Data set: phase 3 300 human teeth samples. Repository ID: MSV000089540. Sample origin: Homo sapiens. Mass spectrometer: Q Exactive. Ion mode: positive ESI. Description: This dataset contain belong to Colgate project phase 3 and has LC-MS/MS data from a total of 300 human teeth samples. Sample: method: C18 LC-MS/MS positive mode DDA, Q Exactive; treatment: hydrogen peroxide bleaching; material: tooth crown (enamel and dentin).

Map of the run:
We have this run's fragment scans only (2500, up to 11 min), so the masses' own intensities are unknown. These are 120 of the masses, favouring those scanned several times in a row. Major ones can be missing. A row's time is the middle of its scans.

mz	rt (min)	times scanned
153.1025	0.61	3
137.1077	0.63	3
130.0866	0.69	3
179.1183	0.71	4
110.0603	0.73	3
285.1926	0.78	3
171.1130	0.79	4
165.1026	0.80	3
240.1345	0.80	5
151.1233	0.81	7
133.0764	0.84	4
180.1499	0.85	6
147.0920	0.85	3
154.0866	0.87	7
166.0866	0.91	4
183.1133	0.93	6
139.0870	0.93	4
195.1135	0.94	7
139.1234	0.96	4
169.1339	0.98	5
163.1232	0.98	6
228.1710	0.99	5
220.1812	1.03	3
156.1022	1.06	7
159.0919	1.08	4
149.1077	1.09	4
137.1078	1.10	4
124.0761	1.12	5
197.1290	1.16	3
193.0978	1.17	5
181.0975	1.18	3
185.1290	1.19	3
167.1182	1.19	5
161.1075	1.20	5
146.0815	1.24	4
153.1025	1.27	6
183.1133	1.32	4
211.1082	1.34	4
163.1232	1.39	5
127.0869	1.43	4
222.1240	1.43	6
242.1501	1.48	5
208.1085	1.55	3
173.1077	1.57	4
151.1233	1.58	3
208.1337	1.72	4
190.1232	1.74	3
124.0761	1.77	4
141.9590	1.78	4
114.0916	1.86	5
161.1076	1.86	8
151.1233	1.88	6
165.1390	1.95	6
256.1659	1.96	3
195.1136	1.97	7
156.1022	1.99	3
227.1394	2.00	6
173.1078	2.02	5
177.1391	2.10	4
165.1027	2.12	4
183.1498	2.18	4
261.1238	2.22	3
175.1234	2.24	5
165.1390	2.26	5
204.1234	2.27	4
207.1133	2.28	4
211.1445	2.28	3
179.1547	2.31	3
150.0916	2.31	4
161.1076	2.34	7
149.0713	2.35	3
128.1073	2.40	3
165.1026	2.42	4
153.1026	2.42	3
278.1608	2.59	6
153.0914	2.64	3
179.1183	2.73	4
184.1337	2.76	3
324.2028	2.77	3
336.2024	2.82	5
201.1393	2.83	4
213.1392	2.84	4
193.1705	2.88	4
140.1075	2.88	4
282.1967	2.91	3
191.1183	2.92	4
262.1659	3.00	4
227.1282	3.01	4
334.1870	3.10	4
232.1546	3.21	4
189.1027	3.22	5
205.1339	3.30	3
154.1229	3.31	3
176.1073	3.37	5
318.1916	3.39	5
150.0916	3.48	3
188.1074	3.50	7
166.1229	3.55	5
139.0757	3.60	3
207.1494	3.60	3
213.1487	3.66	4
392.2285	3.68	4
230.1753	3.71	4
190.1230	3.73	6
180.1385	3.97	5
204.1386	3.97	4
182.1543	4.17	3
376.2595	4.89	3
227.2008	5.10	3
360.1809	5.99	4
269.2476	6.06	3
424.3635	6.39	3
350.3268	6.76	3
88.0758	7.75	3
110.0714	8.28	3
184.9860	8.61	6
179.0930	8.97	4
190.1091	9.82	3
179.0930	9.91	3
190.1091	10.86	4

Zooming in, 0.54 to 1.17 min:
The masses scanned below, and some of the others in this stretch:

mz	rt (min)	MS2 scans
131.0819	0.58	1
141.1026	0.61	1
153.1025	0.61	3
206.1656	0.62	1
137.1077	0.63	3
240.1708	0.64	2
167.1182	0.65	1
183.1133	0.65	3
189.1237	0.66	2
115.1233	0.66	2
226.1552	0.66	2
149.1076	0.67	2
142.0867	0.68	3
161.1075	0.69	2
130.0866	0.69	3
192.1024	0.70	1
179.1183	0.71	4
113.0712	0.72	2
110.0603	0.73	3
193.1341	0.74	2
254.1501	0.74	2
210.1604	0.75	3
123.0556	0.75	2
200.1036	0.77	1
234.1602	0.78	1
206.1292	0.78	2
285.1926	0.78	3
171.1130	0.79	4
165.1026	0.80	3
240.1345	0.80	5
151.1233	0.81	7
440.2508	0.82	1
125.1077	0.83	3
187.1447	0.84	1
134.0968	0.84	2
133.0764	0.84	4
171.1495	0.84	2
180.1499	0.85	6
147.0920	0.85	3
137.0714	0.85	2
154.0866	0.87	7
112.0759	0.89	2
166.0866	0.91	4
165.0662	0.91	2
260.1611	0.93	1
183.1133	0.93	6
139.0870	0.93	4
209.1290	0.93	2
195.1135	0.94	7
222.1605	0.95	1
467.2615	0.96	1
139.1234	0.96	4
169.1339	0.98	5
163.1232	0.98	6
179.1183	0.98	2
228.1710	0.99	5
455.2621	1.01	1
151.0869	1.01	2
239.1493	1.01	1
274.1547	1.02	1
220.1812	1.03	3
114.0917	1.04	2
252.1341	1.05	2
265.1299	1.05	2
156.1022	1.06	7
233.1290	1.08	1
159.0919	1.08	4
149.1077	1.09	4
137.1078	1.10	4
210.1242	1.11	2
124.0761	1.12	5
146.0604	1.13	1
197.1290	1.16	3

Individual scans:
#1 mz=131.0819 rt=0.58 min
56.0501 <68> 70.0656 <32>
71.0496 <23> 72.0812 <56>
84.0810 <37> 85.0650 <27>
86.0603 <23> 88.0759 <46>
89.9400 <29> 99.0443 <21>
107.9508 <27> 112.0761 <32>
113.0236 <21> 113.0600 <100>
C5H11N2O2+; most likely C5H10N2O2 as [M+H]+. No structure assigned.

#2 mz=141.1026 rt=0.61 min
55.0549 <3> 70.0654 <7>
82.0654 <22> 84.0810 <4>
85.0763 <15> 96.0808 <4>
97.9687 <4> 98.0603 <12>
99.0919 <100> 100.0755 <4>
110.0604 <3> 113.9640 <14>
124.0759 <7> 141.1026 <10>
Composition C7H13N2O+; not identified further. May be an in-source fragment.
Annotated peaks:
m/z 141.1026 precursor
m/z 124.0759 C7H10NO+ (NH3 lost)
m/z 100.0755 C5H10NO+ (C2H3N lost)
m/z 99.0919 C5H11N2+ (C2H2O lost)
m/z 98.0603 C5H8NO+ (C2H5N lost)
m/z 85.0763 C4H9N2+ (C3H4O lost)
m/z 82.0654 C5H8N+ (C2H5NO lost)
m/z 70.0654 C4H8N+ (C3H5NO lost)

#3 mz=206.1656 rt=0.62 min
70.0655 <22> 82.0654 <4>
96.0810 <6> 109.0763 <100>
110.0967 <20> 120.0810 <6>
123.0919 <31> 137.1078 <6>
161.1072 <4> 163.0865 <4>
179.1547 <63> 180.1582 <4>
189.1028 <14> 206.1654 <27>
Composition C12H20N3+; not identified further.
Annotated peaks:
m/z 206.1654 precursor
m/z 179.1547 C11H19N2+ (HCN lost)
m/z 161.1072 C10H13N2+ (C2H7N lost)
m/z 137.1078 C8H13N2+ (C4H7N lost)
m/z 123.0919 C7H11N2+ (C5H9N lost)
m/z 120.0810 C8H10N+ (C4H10N2 lost)
m/z 110.0967 C7H12N+ (C5H8N2 lost)
m/z 109.0763 C6H9N2+ (C6H11N lost)
m/z 96.0810 C6H10N+
m/z 70.0655 C4H8N+

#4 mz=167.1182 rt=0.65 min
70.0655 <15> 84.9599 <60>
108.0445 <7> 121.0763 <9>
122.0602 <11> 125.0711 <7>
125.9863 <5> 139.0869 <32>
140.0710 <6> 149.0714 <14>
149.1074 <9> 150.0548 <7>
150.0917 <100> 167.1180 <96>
Composition C9H15N2O+; not identified further.
Annotated peaks:
m/z 167.1180 precursor
m/z 150.0917 C9H12NO+ (NH3 lost)
m/z 149.1074 C9H13N2+ (H2O lost)
m/z 139.0869 C7H11N2O+ (C2H4 lost)
m/z 125.0711 C6H9N2O+ (C3H6 lost)
m/z 122.0602 C7H8NO+ (C2H7N lost)
m/z 121.0763 C7H9N2+ (C2H6O lost)
m/z 108.0445 C6H6NO+ (C3H9N lost)
m/z 70.0655 C4H8N+ (C5H7NO lost)

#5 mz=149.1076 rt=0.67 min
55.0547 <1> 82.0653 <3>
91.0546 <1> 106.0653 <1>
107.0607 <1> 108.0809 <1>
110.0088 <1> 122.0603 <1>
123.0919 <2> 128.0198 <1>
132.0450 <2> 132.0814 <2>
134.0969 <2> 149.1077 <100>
Composition C9H13N2+; not identified further.
Annotated peaks:
m/z 149.1077 precursor
m/z 132.0814 C9H10N+ (NH3 lost)
m/z 123.0919 C7H11N2+ (C2H2 lost)
m/z 108.0809 C7H10N+ (C2H3N lost)
m/z 107.0607 C6H7N2+ (C3H6 lost)
m/z 106.0653 C7H8N+ (C2H5N lost)
m/z 91.0546 C7H7+ (C2H6N2 lost)
m/z 82.0653 C5H8N+ (C4H5N lost)
m/z 55.0547 C4H7+ (C5H6N2 lost)

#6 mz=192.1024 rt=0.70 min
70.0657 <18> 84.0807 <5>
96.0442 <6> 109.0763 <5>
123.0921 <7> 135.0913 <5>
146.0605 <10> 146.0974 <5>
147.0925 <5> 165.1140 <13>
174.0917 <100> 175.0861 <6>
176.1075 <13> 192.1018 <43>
Composition C11H14NO2+; not identified further.
Annotated peaks:
m/z 192.1018 precursor
m/z 174.0917 C11H12NO+ (H2O lost)
m/z 146.0974 C10H12N+ (CH2O2 lost)
m/z 146.0605 C9H8NO+ (C2H6O lost)
m/z 96.0442 C5H6NO+ (C6H8O lost)
m/z 84.0807 C5H10N+
m/z 70.0657 C4H8N+

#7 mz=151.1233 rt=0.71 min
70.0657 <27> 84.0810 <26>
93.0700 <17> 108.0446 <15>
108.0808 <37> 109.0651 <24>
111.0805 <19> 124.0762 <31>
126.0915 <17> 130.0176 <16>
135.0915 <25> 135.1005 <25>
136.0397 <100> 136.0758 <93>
Composition C9H15N2+; not identified further. A better scan would help confirm this. Some main peaks are unassigned, so the spectrum may be mixed.

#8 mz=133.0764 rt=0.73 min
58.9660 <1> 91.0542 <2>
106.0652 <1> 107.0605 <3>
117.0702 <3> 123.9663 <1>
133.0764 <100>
Tentative composition C8H9N2+.
Annotated peaks:
m/z 133.0764 precursor
m/z 107.0605 C6H7N2+ (C2H2 lost)
m/z 106.0652 C7H8N+ (HCN lost)
m/z 91.0542 C7H7+ (CH2N2 lost)

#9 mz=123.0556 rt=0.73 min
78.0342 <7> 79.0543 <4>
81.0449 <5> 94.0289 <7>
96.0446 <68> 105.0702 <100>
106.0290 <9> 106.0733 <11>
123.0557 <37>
C6H7N2O+; most likely C6H6N2O as [M+H]+. No structure assigned.

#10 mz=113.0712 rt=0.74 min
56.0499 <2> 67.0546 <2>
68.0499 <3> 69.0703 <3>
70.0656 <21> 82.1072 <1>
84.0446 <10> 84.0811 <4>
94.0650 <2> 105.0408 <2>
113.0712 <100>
C5H9N2O+; most likely C5H8N2O as [M+H]+. No structure assigned.
Annotated peaks:
m/z 113.0712 precursor
m/z 84.0446 C4H6NO+ (CH3N lost)
m/z 70.0656 C4H8N+ (HNCO lost)
m/z 68.0499 C4H6N+ (CH3NO lost)
m/z 56.0499 C3H6N+ (C2H3NO lost)
Possible structures for C5H8N2O [M+H]+ (probability):
23% 4-methyl-5,6-dihydro-1H-pyrimidin-2-one, CC1=NC(=O)NCC1
77% other

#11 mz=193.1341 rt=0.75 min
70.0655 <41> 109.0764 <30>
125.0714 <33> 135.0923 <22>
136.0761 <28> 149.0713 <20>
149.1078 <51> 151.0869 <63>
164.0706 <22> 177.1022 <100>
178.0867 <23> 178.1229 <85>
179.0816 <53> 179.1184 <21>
Tentative composition C11H17N2O+.
Annotated peaks:
m/z 179.1184 C10H15N2O+ (CH2 lost)
m/z 177.1022 C10H13N2O+ (CH4 lost)
m/z 151.0869 C8H11N2O+ (C3H6 lost)
m/z 149.1078 C9H13N2+ (C2H4O lost)
m/z 149.0713 C8H9N2O+ (C3H8 lost)
m/z 136.0761 C8H10NO+ (C3H7N lost)
m/z 135.0923 C8H11N2+ (C3H6O lost)
m/z 125.0714 C6H9N2O+ (C5H8 lost)
m/z 109.0764 C6H9N2+ (C5H8O lost)
m/z 70.0655 C4H8N+

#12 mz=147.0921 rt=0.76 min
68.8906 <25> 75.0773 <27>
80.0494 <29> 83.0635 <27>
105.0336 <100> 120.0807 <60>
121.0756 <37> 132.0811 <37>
Tentative composition C9H11N2+. A better scan would help confirm this. Some main peaks are unassigned, so the spectrum may be mixed.

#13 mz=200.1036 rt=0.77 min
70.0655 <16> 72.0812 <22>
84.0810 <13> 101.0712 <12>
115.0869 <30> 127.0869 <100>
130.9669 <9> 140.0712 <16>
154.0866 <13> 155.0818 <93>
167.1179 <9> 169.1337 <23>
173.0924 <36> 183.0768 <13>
C8H14N3O3+; most likely C8H13N3O3 as [M+H]+. No structure assigned.
Annotated peaks:
m/z 183.0768 C8H11N2O3+ (NH3 lost)
m/z 173.0924 C7H13N2O3+ (HCN lost)
m/z 155.0818 C7H11N2O2+ (CH3NO lost)
m/z 140.0712 C7H10NO2+ (CH4N2O lost)
m/z 127.0869 C6H11N2O+ (C2H3NO2 lost)
m/z 115.0869 C5H11N2O+ (C3H3NO2 lost)
m/z 101.0712 C4H9N2O+ (C4H5NO2 lost)
m/z 84.0810 C5H10N+
m/z 72.0812 C4H10N+
m/z 70.0655 C4H8N+

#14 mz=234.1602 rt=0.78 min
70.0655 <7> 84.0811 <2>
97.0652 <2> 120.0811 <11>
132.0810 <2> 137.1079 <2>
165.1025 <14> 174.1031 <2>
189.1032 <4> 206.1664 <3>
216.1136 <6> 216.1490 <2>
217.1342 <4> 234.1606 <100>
C13H20N3O+; most likely C13H19N3O as [M+H]+. No structure assigned.
Annotated peaks:
m/z 234.1606 precursor
m/z 217.1342 C13H17N2O+ (NH3 lost)
m/z 216.1490 C13H18N3+ (H2O lost)
m/z 206.1664 C12H20N3+ (CO lost)
m/z 189.1032 C11H13N2O+ (C2H7N lost)
m/z 174.1031 C10H12N3+ (C3H8O lost)
m/z 165.1025 C9H13N2O+ (C4H7N lost)
m/z 137.1079 C8H13N2+ (C5H7NO lost)
m/z 132.0810 C9H10N+
m/z 120.0811 C8H10N+
m/z 97.0652 C6H9O+
m/z 84.0811 C5H10N+
m/z 70.0655 C4H8N+

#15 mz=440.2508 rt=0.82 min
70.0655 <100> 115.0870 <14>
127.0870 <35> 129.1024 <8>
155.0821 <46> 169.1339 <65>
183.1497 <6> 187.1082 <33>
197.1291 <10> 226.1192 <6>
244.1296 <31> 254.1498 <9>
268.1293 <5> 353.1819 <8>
C20H34N5O6+; most likely C20H33N5O6 as [M+H]+. No structure assigned. Class: Polypeptides.
Annotated peaks:
m/z 353.1819 C16H25N4O5+ (C4H9NO lost)
m/z 268.1293 C12H18N3O4+
m/z 254.1498 C12H20N3O3+
m/z 244.1296 C10H18N3O4+
m/z 226.1192 C10H16N3O3+
m/z 197.1291 C10H17N2O2+
m/z 187.1082 C8H15N2O3+
m/z 183.1497 C10H19N2O+
m/z 169.1339 C9H17N2O+
m/z 155.0821 C7H11N2O2+
m/z 129.1024 C6H13N2O+
m/z 127.0870 C6H11N2O+
m/z 115.0870 C5H11N2O+
m/z 70.0655 C4H8N+
Possible structures for C20H33N5O6 [M+H]+ (probability):
20% CC(NC(=O)C1CCCN1C(=O)CNC(=O)C(NC(=O)C1CCCN1)C(C)C)C(=O)O (in silico)
80% other

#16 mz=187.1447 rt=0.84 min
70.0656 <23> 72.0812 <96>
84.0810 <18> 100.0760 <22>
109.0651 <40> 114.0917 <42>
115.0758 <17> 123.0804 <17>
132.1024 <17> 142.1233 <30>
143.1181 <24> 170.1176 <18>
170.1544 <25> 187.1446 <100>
Tentative composition C9H19N2O2+.
Annotated peaks:
m/z 187.1446 precursor
m/z 170.1176 C9H16NO2+ (NH3 lost)
m/z 143.1181 C7H15N2O+ (C2H4O lost)
m/z 142.1233 C8H16NO+ (CH3NO lost)
m/z 132.1024 C6H14NO2+ (C3H5N lost)
m/z 123.0804 C8H11O+
m/z 115.0758 C6H11O2+ (C3H8N2 lost)
m/z 114.0917 C6H12NO+ (C3H7NO lost)
m/z 109.0651 C7H9O+
m/z 100.0760 C5H10NO+ (C4H9NO lost)
m/z 84.0810 C5H10N+
m/z 72.0812 C4H10N+
m/z 70.0656 C4H8N+

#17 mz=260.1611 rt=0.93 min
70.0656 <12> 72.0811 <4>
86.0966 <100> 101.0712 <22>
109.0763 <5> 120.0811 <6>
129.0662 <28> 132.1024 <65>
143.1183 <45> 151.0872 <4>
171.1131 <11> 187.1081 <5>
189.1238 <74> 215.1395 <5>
C11H22N3O4+; most likely C11H21N3O4 as [M+H]+. No structure assigned. Class: Polypeptides.
Annotated peaks:
m/z 215.1395 C10H19N2O3+ (CH3NO lost)
m/z 189.1238 C8H17N2O3+ (C3H5NO lost)
m/z 187.1081 C8H15N2O3+ (C3H7NO lost)
m/z 171.1131 C8H15N2O2+ (C3H7NO2 lost)
m/z 151.0872 C8H11N2O+
m/z 143.1183 C7H15N2O+
m/z 132.1024 C6H14NO2+
m/z 129.0662 C5H9N2O2+
m/z 120.0811 C8H10N+
m/z 109.0763 C6H9N2+
m/z 101.0712 C4H9N2O+
m/z 86.0966 C5H12N+
m/z 72.0811 C4H10N+
m/z 70.0656 C4H8N+
Possible structures for C11H21N3O4 [M+H]+ (probability):
45% Ala-Gly-Leu, CC(C)CC(NC(=O)CNC(=O)C(C)N)C(=O)O
7% Ala-Gly-Ile, CCC(C)C(NC(=O)CNC(=O)C(C)N)C(=O)O
48% other

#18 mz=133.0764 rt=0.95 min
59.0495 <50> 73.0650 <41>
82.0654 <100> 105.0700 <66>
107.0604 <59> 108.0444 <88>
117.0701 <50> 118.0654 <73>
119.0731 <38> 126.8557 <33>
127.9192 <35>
Tentative composition C8H9N2+. A better scan would help confirm this.

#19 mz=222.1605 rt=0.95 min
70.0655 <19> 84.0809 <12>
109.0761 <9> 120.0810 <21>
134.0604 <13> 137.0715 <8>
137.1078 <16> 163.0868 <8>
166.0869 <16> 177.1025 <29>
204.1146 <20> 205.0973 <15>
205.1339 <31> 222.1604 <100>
Tentative composition C12H20N3O+.
Annotated peaks:
m/z 222.1604 precursor
m/z 205.1339 C12H17N2O+ (NH3 lost)
m/z 177.1025 C10H13N2O+ (C2H7N lost)
m/z 163.0868 C9H11N2O+ (C3H9N lost)
m/z 137.1078 C8H13N2+ (C4H7NO lost)
m/z 137.0715 C7H9N2O+ (C5H11N lost)
m/z 134.0604 C8H8NO+ (C4H12N2 lost)
m/z 120.0810 C8H10N+
m/z 109.0761 C6H9N2+
m/z 84.0809 C5H10N+
m/z 70.0655 C4H8N+

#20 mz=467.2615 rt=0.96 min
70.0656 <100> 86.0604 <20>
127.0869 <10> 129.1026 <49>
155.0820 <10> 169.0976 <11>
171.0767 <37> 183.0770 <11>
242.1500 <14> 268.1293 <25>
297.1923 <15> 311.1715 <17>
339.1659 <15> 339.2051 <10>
C21H35N6O6+; most likely C21H34N6O6 as [M+H]+. No structure assigned.
Annotated peaks:
m/z 339.1659 C15H23N4O5+
m/z 311.1715 C14H23N4O4+
m/z 297.1923 C14H25N4O3+
m/z 268.1293 C12H18N3O4+
m/z 242.1500 C11H20N3O3+
m/z 183.0770 C8H11N2O3+
m/z 171.0767 C7H11N2O3+
m/z 169.0976 C8H13N2O2+
m/z 155.0820 C7H11N2O2+
m/z 129.1026 C6H13N2O+
m/z 127.0869 C6H11N2O+
m/z 86.0604 C4H8NO+
m/z 70.0656 C4H8N+

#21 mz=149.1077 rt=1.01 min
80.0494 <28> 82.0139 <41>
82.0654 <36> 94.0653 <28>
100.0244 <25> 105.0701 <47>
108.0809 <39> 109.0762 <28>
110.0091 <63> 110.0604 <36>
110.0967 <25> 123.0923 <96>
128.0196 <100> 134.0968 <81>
Tentative composition C9H13N2+. A better scan would help confirm this.

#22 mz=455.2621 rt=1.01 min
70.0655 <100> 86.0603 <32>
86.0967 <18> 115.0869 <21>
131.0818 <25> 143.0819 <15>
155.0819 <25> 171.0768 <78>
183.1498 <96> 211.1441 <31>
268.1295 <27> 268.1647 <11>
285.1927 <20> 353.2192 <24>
C20H35N6O6+; most likely C20H34N6O6 as [M+H]+. No structure assigned. Class: Polypeptides.
Annotated peaks:
m/z 353.2192 C17H29N4O4+
m/z 285.1927 C13H25N4O3+
m/z 268.1647 C11H20N6O2+•
m/z 268.1295 C12H18N3O4+
m/z 211.1441 C11H19N2O2+
m/z 183.1498 C10H19N2O+
m/z 171.0768 C7H11N2O3+
m/z 155.0819 C7H11N2O2+
m/z 143.0819 C6H11N2O2+
m/z 131.0818 C5H11N2O2+
m/z 115.0869 C5H11N2O+
m/z 86.0967 C5H12N+
m/z 86.0603 C4H8NO+
m/z 70.0655 C4H8N+

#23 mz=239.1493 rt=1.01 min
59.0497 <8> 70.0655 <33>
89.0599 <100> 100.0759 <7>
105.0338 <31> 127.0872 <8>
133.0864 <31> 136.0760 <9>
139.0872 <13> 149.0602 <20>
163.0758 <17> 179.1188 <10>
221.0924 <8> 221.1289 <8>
Small ions: 139.0872 C7H11N2O+, 136.0760 C8H10NO+, 133.0864 C6H13O3+, 127.0872 C6H11N2O+, 100.0759 C5H10NO+, 89.0599 C4H9O2+, 70.0655 C4H8N+, 59.0497 C3H7O+.

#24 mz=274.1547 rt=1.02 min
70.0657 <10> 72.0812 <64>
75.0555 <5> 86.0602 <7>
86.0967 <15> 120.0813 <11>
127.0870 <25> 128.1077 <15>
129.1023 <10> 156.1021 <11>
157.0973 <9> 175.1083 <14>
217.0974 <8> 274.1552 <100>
Composition C15H20N3O2+; not identified further. Another ion of the same compound would help confirm this.
Annotated peaks:
m/z 274.1552 precursor
m/z 217.0974 C12H13N2O2+ (C3H7N lost)
m/z 157.0973 C7H13N2O2+
m/z 156.1021 C8H14NO2+
m/z 129.1023 C6H13N2O+
m/z 128.1077 C7H14NO+
m/z 127.0870 C6H11N2O+
m/z 120.0813 C8H10N+
m/z 86.0967 C5H12N+
m/z 86.0602 C4H8NO+
m/z 75.0555 C2H7N2O+
m/z 72.0812 C4H10N+
m/z 70.0657 C4H8N+

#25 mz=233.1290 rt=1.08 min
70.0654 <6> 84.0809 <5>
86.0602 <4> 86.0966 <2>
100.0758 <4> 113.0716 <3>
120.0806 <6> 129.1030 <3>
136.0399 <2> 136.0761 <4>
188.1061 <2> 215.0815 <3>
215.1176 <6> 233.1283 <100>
C13H17N2O2+; most likely C13H16N2O2 as [M+H]+. No structure assigned.
Annotated peaks:
m/z 233.1283 precursor
m/z 215.1176 C13H15N2O+ (H2O lost)
m/z 136.0761 C8H10NO+ (C5H7NO lost)
m/z 136.0399 C7H6NO2+ (C6H11N lost)
m/z 129.1030 C6H13N2O+
m/z 120.0806 C8H10N+
m/z 113.0716 C5H9N2O+
m/z 100.0758 C5H10NO+
m/z 86.0966 C5H12N+
m/z 86.0602 C4H8NO+
m/z 84.0809 C5H10N+
m/z 70.0654 C4H8N+

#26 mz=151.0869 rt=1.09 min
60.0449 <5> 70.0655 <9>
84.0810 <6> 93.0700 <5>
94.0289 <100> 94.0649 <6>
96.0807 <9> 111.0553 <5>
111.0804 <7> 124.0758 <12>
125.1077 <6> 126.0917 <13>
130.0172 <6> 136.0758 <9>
C8H11N2O+; most likely C8H10N2O as [M+H]+. No structure assigned.
Annotated peaks:
m/z 124.0758 C7H10NO+ (HCN lost)
m/z 111.0804 C7H11O+ (CN2 lost)
m/z 111.0553 C5H7N2O+ (C3H4 lost)
m/z 96.0807 C6H10N+ (C2HNO lost)
m/z 94.0649 C6H8N+ (C2H3NO lost)
m/z 94.0289 C5H4NO+ (C3H7N lost)
m/z 93.0700 C7H9+ (CH2N2O lost)
m/z 84.0810 C5H10N+ (C3HNO lost)
m/z 70.0655 C4H8N+ (C4H3NO lost)
m/z 60.0449 C2H6NO+ (C6H5N lost)

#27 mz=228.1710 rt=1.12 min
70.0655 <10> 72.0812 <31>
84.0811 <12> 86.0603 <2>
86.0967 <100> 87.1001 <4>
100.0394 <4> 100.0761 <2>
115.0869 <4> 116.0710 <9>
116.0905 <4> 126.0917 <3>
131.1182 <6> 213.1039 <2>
Composition C11H22N3O2+; not identified further. A better scan would help confirm this.
Annotated peaks:
m/z 131.1182 C6H15N2O+ (C5H7NO lost)
m/z 116.0710 C5H10NO2+
m/z 100.0394 C4H6NO2+
m/z 86.0967 C5H12N+
m/z 84.0811 C5H10N+
m/z 72.0812 C4H10N+
m/z 70.0655 C4H8N+

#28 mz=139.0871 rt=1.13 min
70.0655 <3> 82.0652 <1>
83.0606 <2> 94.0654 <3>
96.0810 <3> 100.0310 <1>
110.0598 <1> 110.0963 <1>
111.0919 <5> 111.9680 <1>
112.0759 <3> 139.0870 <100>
C7H11N2O+; most likely C7H10N2O as [M+H]+. No structure assigned.
Annotated peaks:
m/z 139.0870 precursor
m/z 112.0759 C6H10NO+ (HCN lost)
m/z 111.0919 C6H11N2+ (CO lost)
m/z 110.0598 C6H8NO+ (CH3N lost)
m/z 96.0810 C6H10N+ (HNCO lost)
m/z 94.0654 C6H8N+ (CH3NO lost)
m/z 83.0606 C4H7N2+ (C3H4O lost)
m/z 82.0652 C5H8N+ (C2H3NO lost)
m/z 70.0655 C4H8N+ (C3H3NO lost)

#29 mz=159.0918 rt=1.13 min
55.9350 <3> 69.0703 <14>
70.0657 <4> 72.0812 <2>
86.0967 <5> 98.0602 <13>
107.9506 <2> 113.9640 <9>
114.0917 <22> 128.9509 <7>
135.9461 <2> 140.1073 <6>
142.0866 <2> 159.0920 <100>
Tentative composition C10H11N2+. A better scan would help confirm this.

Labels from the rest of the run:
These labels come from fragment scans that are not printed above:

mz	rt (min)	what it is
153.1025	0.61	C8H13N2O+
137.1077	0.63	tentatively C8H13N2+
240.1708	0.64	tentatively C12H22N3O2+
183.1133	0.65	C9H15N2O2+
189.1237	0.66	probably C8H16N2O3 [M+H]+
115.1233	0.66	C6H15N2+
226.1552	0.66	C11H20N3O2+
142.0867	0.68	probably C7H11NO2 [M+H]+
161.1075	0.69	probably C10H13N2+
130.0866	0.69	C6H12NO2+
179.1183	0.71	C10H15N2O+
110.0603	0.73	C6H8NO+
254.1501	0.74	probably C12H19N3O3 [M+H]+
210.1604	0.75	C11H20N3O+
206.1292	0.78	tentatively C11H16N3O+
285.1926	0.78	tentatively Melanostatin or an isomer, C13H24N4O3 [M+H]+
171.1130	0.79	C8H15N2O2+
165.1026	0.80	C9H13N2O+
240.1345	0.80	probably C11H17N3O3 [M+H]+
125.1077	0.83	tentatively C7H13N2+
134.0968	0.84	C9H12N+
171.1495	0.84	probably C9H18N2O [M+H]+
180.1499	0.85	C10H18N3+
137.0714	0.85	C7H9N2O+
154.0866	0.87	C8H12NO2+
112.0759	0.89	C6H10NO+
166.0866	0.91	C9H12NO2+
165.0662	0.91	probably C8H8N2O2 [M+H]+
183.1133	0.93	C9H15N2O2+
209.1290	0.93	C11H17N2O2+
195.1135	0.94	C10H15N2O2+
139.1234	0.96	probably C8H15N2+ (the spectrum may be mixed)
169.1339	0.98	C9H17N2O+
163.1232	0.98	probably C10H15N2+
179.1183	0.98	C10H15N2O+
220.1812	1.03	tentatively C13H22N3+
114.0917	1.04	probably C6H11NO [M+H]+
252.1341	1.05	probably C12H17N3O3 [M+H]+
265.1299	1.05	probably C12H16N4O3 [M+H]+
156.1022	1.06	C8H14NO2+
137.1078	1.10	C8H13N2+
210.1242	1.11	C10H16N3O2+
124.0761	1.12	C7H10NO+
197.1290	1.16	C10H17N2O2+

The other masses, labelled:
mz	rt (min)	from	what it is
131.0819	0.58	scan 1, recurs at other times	probably C5H10N2O2 [M+H]+ (perhaps background, or a peak's tail)
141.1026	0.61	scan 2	C7H13N2O+
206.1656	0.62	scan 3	C12H20N3+
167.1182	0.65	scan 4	C9H15N2O+
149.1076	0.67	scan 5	C9H13N2+
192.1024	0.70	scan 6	C11H14NO2+
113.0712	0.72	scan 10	probably C5H8N2O [M+H]+
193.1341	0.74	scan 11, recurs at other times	tentatively C11H17N2O+ (perhaps background, or a peak's tail)
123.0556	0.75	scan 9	probably C6H6N2O [M+H]+
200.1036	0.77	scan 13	probably C8H13N3O3 [M+H]+
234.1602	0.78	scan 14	probably C13H19N3O [M+H]+
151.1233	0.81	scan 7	probably C9H15N2+ (the spectrum may be mixed)
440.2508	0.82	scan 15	probably C20H33N5O6 [M+H]+
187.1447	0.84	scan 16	tentatively C9H19N2O2+
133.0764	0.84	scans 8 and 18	tentatively C8H9N2+
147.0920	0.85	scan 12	tentatively C9H11N2+ (the spectrum may be mixed)
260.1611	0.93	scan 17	probably C11H21N3O4 [M+H]+
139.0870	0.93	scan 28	probably C7H10N2O [M+H]+
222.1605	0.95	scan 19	tentatively C12H20N3O+
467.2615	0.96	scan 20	probably C21H34N6O6 [M+H]+
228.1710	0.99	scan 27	probably C11H22N3O2+
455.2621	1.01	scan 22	probably C20H34N6O6 [M+H]+
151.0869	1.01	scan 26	probably C8H10N2O [M+H]+
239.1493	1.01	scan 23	unknown
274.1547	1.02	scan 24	probably C15H20N3O2+
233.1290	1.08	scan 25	probably C13H16N2O2 [M+H]+
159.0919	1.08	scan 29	tentatively C10H11N2+
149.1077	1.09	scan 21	tentatively C9H13N2+
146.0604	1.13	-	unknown